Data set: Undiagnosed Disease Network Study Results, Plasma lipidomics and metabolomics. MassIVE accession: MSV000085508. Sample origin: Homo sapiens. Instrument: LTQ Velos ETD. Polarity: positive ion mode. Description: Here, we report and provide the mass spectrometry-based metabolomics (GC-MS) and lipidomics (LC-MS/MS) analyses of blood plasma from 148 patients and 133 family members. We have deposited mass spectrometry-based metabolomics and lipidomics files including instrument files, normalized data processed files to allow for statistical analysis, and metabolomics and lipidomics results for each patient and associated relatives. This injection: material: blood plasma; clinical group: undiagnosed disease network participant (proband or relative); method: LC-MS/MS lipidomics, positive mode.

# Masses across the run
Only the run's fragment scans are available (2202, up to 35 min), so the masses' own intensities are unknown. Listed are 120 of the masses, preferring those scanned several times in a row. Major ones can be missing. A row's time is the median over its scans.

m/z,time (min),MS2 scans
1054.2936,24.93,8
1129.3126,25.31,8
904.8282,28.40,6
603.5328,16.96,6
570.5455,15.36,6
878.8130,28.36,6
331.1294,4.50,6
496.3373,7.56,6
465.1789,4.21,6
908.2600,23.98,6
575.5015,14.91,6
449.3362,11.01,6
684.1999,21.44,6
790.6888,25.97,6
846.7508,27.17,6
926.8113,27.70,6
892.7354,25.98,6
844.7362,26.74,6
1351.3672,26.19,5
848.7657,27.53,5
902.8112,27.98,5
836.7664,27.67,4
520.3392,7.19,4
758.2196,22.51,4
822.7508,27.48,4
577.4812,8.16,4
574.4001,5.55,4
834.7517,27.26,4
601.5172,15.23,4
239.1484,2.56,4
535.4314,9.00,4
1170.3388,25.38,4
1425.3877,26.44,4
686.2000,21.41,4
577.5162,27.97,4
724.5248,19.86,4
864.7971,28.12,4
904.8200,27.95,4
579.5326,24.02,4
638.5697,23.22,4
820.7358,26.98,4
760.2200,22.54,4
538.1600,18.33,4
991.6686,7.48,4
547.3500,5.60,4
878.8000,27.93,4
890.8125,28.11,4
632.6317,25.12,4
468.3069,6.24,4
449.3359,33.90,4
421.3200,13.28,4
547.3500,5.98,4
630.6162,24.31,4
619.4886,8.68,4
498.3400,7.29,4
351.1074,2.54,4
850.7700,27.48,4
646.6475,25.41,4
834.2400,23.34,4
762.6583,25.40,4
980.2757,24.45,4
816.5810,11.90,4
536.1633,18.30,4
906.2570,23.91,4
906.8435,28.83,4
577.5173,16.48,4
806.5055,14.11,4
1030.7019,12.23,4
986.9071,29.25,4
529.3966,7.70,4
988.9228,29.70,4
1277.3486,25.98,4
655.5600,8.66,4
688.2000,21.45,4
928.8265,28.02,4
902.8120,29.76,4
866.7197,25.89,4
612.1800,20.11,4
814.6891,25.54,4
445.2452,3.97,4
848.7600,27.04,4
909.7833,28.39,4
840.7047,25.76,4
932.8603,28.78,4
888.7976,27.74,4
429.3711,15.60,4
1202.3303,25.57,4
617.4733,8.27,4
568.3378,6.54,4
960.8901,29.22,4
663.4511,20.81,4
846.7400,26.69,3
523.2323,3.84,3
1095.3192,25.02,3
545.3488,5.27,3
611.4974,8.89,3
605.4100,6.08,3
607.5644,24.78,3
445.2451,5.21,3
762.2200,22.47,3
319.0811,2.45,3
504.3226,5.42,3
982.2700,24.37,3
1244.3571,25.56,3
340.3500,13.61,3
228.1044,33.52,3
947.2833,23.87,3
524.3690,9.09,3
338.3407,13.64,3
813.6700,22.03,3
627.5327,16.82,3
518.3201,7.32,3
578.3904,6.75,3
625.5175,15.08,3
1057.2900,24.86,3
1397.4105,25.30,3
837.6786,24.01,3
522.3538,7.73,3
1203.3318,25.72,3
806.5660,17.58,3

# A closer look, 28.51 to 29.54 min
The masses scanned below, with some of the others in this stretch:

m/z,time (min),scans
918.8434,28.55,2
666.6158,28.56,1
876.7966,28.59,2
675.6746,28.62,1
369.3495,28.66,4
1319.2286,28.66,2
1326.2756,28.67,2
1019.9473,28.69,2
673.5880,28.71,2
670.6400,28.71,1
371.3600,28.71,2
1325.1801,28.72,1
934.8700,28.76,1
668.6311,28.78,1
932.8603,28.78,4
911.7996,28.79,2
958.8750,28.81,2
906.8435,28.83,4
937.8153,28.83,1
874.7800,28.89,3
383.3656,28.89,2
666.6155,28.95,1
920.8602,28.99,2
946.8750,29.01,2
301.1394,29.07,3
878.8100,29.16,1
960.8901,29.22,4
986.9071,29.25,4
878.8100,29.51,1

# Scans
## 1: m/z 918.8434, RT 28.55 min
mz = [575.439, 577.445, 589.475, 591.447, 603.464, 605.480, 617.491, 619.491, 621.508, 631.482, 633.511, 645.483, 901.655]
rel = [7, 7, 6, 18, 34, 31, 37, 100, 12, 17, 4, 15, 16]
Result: Tentative composition C58H112NO6+. Some main peaks are unassigned, so the spectrum may be mixed.

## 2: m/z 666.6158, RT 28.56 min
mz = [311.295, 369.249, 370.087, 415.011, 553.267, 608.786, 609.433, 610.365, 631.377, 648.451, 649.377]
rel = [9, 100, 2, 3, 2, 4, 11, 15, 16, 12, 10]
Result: Ion formula C45H80NO2+; adduct and structure open. A better scan would help confirm this. Some main peaks are unassigned, so the spectrum may be mixed.

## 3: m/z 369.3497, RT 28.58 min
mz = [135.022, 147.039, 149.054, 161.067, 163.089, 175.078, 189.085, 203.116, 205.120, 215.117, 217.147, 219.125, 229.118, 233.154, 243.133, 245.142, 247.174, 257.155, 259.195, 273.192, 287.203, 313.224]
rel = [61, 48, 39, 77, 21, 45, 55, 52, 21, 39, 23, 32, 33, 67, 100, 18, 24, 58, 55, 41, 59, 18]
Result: Ion formula C27H45+; adduct and structure open. A better scan would help confirm this. Some main peaks are unassigned, so the spectrum may be mixed.

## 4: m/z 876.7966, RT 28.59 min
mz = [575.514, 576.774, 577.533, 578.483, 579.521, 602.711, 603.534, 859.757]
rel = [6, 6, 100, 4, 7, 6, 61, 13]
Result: Ion formula C55H106NO6+; adduct and structure open.

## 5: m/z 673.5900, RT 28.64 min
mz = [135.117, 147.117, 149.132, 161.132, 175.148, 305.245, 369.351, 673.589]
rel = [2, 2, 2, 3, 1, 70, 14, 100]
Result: Ion C45H78NaO2+, likely [M+Na]+ of C45H78O2; structure open.
Peak assignments: 673.589: precursor; 369.351: C27H45+; 305.245: C18H34NaO2+; 161.132: C12H17+

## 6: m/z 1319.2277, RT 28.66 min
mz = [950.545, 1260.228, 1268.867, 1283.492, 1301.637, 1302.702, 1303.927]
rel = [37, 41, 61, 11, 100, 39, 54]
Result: Tentative composition C90H160NO4+. This ion alone may not settle the call. Some main peaks are unassigned, so the spectrum may be mixed.

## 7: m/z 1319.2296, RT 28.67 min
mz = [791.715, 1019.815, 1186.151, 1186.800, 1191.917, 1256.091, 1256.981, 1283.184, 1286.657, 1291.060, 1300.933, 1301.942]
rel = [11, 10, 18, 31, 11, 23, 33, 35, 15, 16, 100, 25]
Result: Tentative composition C90H160NO4+. This ion alone may not settle the call.

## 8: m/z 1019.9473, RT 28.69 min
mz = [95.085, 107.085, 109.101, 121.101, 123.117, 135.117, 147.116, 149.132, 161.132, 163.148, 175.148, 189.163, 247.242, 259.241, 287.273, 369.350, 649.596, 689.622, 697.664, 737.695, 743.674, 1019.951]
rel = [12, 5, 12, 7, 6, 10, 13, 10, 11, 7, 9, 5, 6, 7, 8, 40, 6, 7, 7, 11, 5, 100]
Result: Ion C72H123O2+, likely [M+H]+ of C72H122O2; structure open. A better scan would help confirm this.
Peak assignments: 1019.951: precursor; 737.695: C54H89+; 697.664: C51H85+; 689.622: C48H81O2+; 369.350: C27H45+; 287.273: C21H35+; 259.241: C19H31+; 247.242: C18H31+; 189.163: C14H21+; 175.148: C13H19+; 163.148: C12H19+; 161.132: C12H17+; 149.132: C11H17+; 147.116: C11H15+; 135.117: C10H15+; 123.117: C9H15+; 121.101: C9H13+; 109.101: C8H13+; 107.085: C8H11+; 95.085: C7H11+
Structure candidates for C72H122O2 [M+H]+, most likely first: CC(C)CCCC(C)C1CCC2C3CC=C4CC(CCCCCCCCC=CCCCCCCCC(=O)OC5CCC6(C)C(=CCC7C6CCC6(C)C(C(C)CCCC(C)C)CCC76)C5)CCC4(C)C3CCC12C: 0.25; something else: 0.75

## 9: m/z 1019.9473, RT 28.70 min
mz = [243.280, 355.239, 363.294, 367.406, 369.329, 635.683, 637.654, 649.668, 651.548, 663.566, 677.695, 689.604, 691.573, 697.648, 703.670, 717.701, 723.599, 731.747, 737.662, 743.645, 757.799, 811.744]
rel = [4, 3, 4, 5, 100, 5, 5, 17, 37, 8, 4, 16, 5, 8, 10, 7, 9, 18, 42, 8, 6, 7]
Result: Tentative composition C72H123O2+. A better scan would help confirm this.

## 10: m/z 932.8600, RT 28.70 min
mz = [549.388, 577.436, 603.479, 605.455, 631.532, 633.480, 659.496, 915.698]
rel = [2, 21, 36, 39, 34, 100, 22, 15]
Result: Tentative composition C59H114NO6+. Some main peaks are unassigned, so the spectrum may be mixed.

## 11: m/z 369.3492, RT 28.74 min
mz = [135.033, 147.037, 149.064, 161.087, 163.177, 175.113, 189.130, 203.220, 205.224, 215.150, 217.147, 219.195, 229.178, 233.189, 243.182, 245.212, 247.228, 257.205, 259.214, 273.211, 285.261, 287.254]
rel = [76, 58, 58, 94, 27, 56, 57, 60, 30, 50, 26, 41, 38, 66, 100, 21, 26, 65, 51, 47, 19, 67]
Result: Ion formula C27H45+; adduct and structure open. A better scan would help confirm this. Some main peaks are unassigned, so the spectrum may be mixed.

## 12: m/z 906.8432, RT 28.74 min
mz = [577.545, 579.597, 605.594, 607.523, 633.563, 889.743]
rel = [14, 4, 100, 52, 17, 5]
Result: Tentative composition C57H112NO6+. A better scan would help confirm this.

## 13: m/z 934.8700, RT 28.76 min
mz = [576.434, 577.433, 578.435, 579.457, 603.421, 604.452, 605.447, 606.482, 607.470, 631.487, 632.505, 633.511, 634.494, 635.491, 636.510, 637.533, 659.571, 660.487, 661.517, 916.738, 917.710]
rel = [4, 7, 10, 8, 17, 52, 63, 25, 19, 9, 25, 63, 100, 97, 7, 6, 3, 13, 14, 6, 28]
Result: Tentative composition C59H114NO6+. The selected precursor is its M+2 isotope peak.

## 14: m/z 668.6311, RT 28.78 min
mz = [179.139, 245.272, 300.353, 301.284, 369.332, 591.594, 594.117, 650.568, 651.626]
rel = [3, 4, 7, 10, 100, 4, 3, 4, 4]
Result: Appears at about the same time as scan 5, and the two masses fit one molecule, C45H78O2, as [M+Na]+ there and [M+NH4]+ here. The ion is then C45H82NO2+.

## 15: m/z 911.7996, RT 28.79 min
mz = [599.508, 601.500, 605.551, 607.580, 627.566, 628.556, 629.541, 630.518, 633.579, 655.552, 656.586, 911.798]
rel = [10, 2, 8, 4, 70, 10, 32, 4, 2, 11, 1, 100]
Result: Ion C57H108NaO6+, likely [M+Na]+ of C57H108O6; structure open. A better scan would help confirm this.
Peak assignments: 911.798: precursor; 627.566: C40H76NaO3+; 607.580: C41H76NaO+; 605.551: C39H73O4+

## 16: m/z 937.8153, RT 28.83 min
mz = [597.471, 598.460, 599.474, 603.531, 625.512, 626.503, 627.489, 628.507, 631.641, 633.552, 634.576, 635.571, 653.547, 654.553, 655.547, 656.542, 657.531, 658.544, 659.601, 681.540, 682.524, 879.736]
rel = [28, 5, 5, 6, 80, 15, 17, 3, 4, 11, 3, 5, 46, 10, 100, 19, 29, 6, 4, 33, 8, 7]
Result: Ion formula C59H110NaO6+; adduct and structure open. This ion alone may not settle the call.

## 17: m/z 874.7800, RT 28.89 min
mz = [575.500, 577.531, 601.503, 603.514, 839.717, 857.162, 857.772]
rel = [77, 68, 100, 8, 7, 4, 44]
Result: Tentative composition C55H104NO6+.
Peak assignments: 601.503: C38H67NO4+•; 575.500: C37H67O4+

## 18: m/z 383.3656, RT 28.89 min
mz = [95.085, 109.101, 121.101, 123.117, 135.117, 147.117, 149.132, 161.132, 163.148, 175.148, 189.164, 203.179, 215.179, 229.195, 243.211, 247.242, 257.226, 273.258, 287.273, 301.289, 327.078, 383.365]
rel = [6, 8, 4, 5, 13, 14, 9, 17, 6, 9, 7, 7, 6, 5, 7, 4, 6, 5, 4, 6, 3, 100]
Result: Ion formula C28H47+; adduct and structure open. Likely class: Steroids and steroid derivatives.
Peak assignments: 383.365: precursor; 301.289: C22H37+ (C6H10 lost); 287.273: C21H35+ (C7H12 lost); 273.258: C20H33+; 257.226: C19H29+; 247.242: C18H31+; 243.211: C18H27+; 229.195: C17H25+; 215.179: C16H23+; 203.179: C15H23+; 189.164: C14H21+; 175.148: C13H19+; 163.148: C12H19+; 161.132: C12H17+; 149.132: C11H17+; 147.117: C11H15+; 135.117: C10H15+; 123.117: C9H15+; 121.101: C9H13+; 109.101: C8H13+; 95.085: C7H11+

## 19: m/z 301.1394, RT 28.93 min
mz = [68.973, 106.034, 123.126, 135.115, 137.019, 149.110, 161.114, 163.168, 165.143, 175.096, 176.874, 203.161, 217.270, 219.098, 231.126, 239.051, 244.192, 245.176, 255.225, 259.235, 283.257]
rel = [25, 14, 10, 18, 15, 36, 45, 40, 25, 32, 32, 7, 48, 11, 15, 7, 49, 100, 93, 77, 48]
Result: Tentative composition C16H22NaO4+. A better scan would help confirm this.

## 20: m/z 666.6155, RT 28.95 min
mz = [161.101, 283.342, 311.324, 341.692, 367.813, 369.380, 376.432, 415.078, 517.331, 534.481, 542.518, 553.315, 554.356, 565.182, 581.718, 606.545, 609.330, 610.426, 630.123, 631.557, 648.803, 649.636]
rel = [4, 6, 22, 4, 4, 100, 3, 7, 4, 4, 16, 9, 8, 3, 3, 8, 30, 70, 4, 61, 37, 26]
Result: Tentative composition C45H80NO2+. A better scan would help confirm this. Some main peaks are unassigned, so the spectrum may be mixed.

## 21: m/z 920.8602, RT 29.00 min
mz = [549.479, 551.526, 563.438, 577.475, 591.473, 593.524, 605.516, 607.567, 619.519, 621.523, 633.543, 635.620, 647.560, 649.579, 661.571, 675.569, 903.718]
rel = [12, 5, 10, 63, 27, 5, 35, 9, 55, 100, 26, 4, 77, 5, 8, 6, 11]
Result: Tentative composition C58H114NO6+. Some main peaks are unassigned, so the spectrum may be mixed.

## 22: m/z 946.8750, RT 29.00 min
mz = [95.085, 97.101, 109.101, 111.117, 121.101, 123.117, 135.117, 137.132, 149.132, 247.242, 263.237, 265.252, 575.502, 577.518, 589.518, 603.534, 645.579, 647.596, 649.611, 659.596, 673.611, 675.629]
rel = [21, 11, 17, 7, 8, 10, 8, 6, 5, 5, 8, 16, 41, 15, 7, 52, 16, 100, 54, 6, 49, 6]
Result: Lipid: TG 57:2 (C60H112O6, [M+NH4]+).
Peak assignments: 675.629: C44H83O4+; 673.611: C44H81O4+; 659.596: C43H79O4+; 649.611: C42H81O4+; 647.596: C42H79O4+; 645.579: C42H77O4+; 603.534: C39H71O4+; 589.518: C38H69O4+; 577.518: C37H69O4+; 575.502: C37H67O4+; 265.252: C18H33O+; 263.237: C18H31O+; 247.242: C18H31+; 149.132: C11H17+; 137.132: C10H17+; 135.117: C10H15+; 123.117: C9H15+; 121.101: C9H13+; 111.117: C8H15+; 109.101: C8H13+; 97.101: C7H13+; 95.085: C7H11+

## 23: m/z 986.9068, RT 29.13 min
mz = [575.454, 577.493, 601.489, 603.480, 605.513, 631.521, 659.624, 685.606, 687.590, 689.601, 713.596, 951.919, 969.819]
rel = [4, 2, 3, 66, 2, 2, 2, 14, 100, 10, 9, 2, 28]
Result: Tentative composition C63H120NO6+.

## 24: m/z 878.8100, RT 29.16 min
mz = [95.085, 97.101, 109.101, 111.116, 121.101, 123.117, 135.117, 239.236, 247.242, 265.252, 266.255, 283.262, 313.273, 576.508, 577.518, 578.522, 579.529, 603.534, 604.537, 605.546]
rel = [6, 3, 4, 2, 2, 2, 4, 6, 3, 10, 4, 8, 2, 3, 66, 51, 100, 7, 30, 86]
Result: triacylglycerol; TG 52:1; C55H104O6; [M+NH4]+.
Peak assignments: 577.518: C37H69O4+; 283.262: C18H35O2+; 265.252: C18H33O+; 239.236: C16H31O+; 109.101: C8H13+; 95.085: C7H11+

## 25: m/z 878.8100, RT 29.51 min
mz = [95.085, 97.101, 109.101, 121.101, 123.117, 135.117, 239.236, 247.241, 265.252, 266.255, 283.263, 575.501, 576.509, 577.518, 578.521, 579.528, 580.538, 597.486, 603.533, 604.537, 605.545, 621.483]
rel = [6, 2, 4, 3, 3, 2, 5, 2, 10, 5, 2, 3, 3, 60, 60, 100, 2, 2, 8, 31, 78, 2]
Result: Ion formula C55H108NO6+; adduct and structure open. A better scan would help confirm this.

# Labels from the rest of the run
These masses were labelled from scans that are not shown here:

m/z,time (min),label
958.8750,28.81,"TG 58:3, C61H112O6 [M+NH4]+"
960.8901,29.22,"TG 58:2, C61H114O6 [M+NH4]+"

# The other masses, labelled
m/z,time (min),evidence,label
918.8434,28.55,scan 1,tentatively C58H112NO6+ (the spectrum may be mixed)
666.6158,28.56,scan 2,probably C45H80NO2+ (the spectrum may be mixed)
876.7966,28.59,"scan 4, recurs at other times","probably C55H106NO6+ (perhaps background, or a peak's tail)"
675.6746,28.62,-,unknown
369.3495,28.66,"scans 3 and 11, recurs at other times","probably C27H45+ (the spectrum may be mixed) (perhaps background, or a peak's tail)"
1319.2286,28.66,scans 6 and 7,tentatively C90H160NO4+ (the spectrum may be mixed)
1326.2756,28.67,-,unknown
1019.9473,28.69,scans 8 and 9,probably C72H122O2 [M+H]+
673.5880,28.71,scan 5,probably C45H78O2 [M+Na]+
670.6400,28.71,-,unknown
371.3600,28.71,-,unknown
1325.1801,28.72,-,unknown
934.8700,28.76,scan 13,perhaps an isotope peak of C59H114NO6+
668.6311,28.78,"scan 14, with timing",probably [M+NH4]+ of the molecule that gives 673.5880 (C45H78O2)
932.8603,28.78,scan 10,tentatively C59H114NO6+ (the spectrum may be mixed)
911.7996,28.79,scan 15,probably C57H108O6 [M+Na]+
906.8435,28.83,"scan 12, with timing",probably [M+NH4]+ of the molecule that gives 911.7996 (C57H108O6)
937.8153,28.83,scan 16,probably C59H110NaO6+
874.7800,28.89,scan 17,tentatively C55H104NO6+
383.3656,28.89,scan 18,C28H47+
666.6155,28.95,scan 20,tentatively C45H80NO2+ (the spectrum may be mixed)
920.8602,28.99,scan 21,tentatively C58H114NO6+ (the spectrum may be mixed)
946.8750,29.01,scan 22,"TG 57:2, C60H112O6 [M+NH4]+"
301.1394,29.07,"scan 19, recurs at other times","tentatively C16H22NaO4+ (perhaps background, or a peak's tail)"
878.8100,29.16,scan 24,"TG 52:1, C55H104O6 [M+NH4]+"
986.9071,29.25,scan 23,tentatively C63H120NO6+
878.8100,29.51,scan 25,probably C55H108NO6+

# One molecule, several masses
- At 28.71 min, 2 masses probably come from one molecule, C45H78O2: 673.5880 [M+Na]+ and 668.6311 [M+NH4]+.
- At 28.79 min, 2 masses probably come from one molecule, C57H108O6: 911.7996 [M+Na]+ and 906.8435 [M+NH4]+.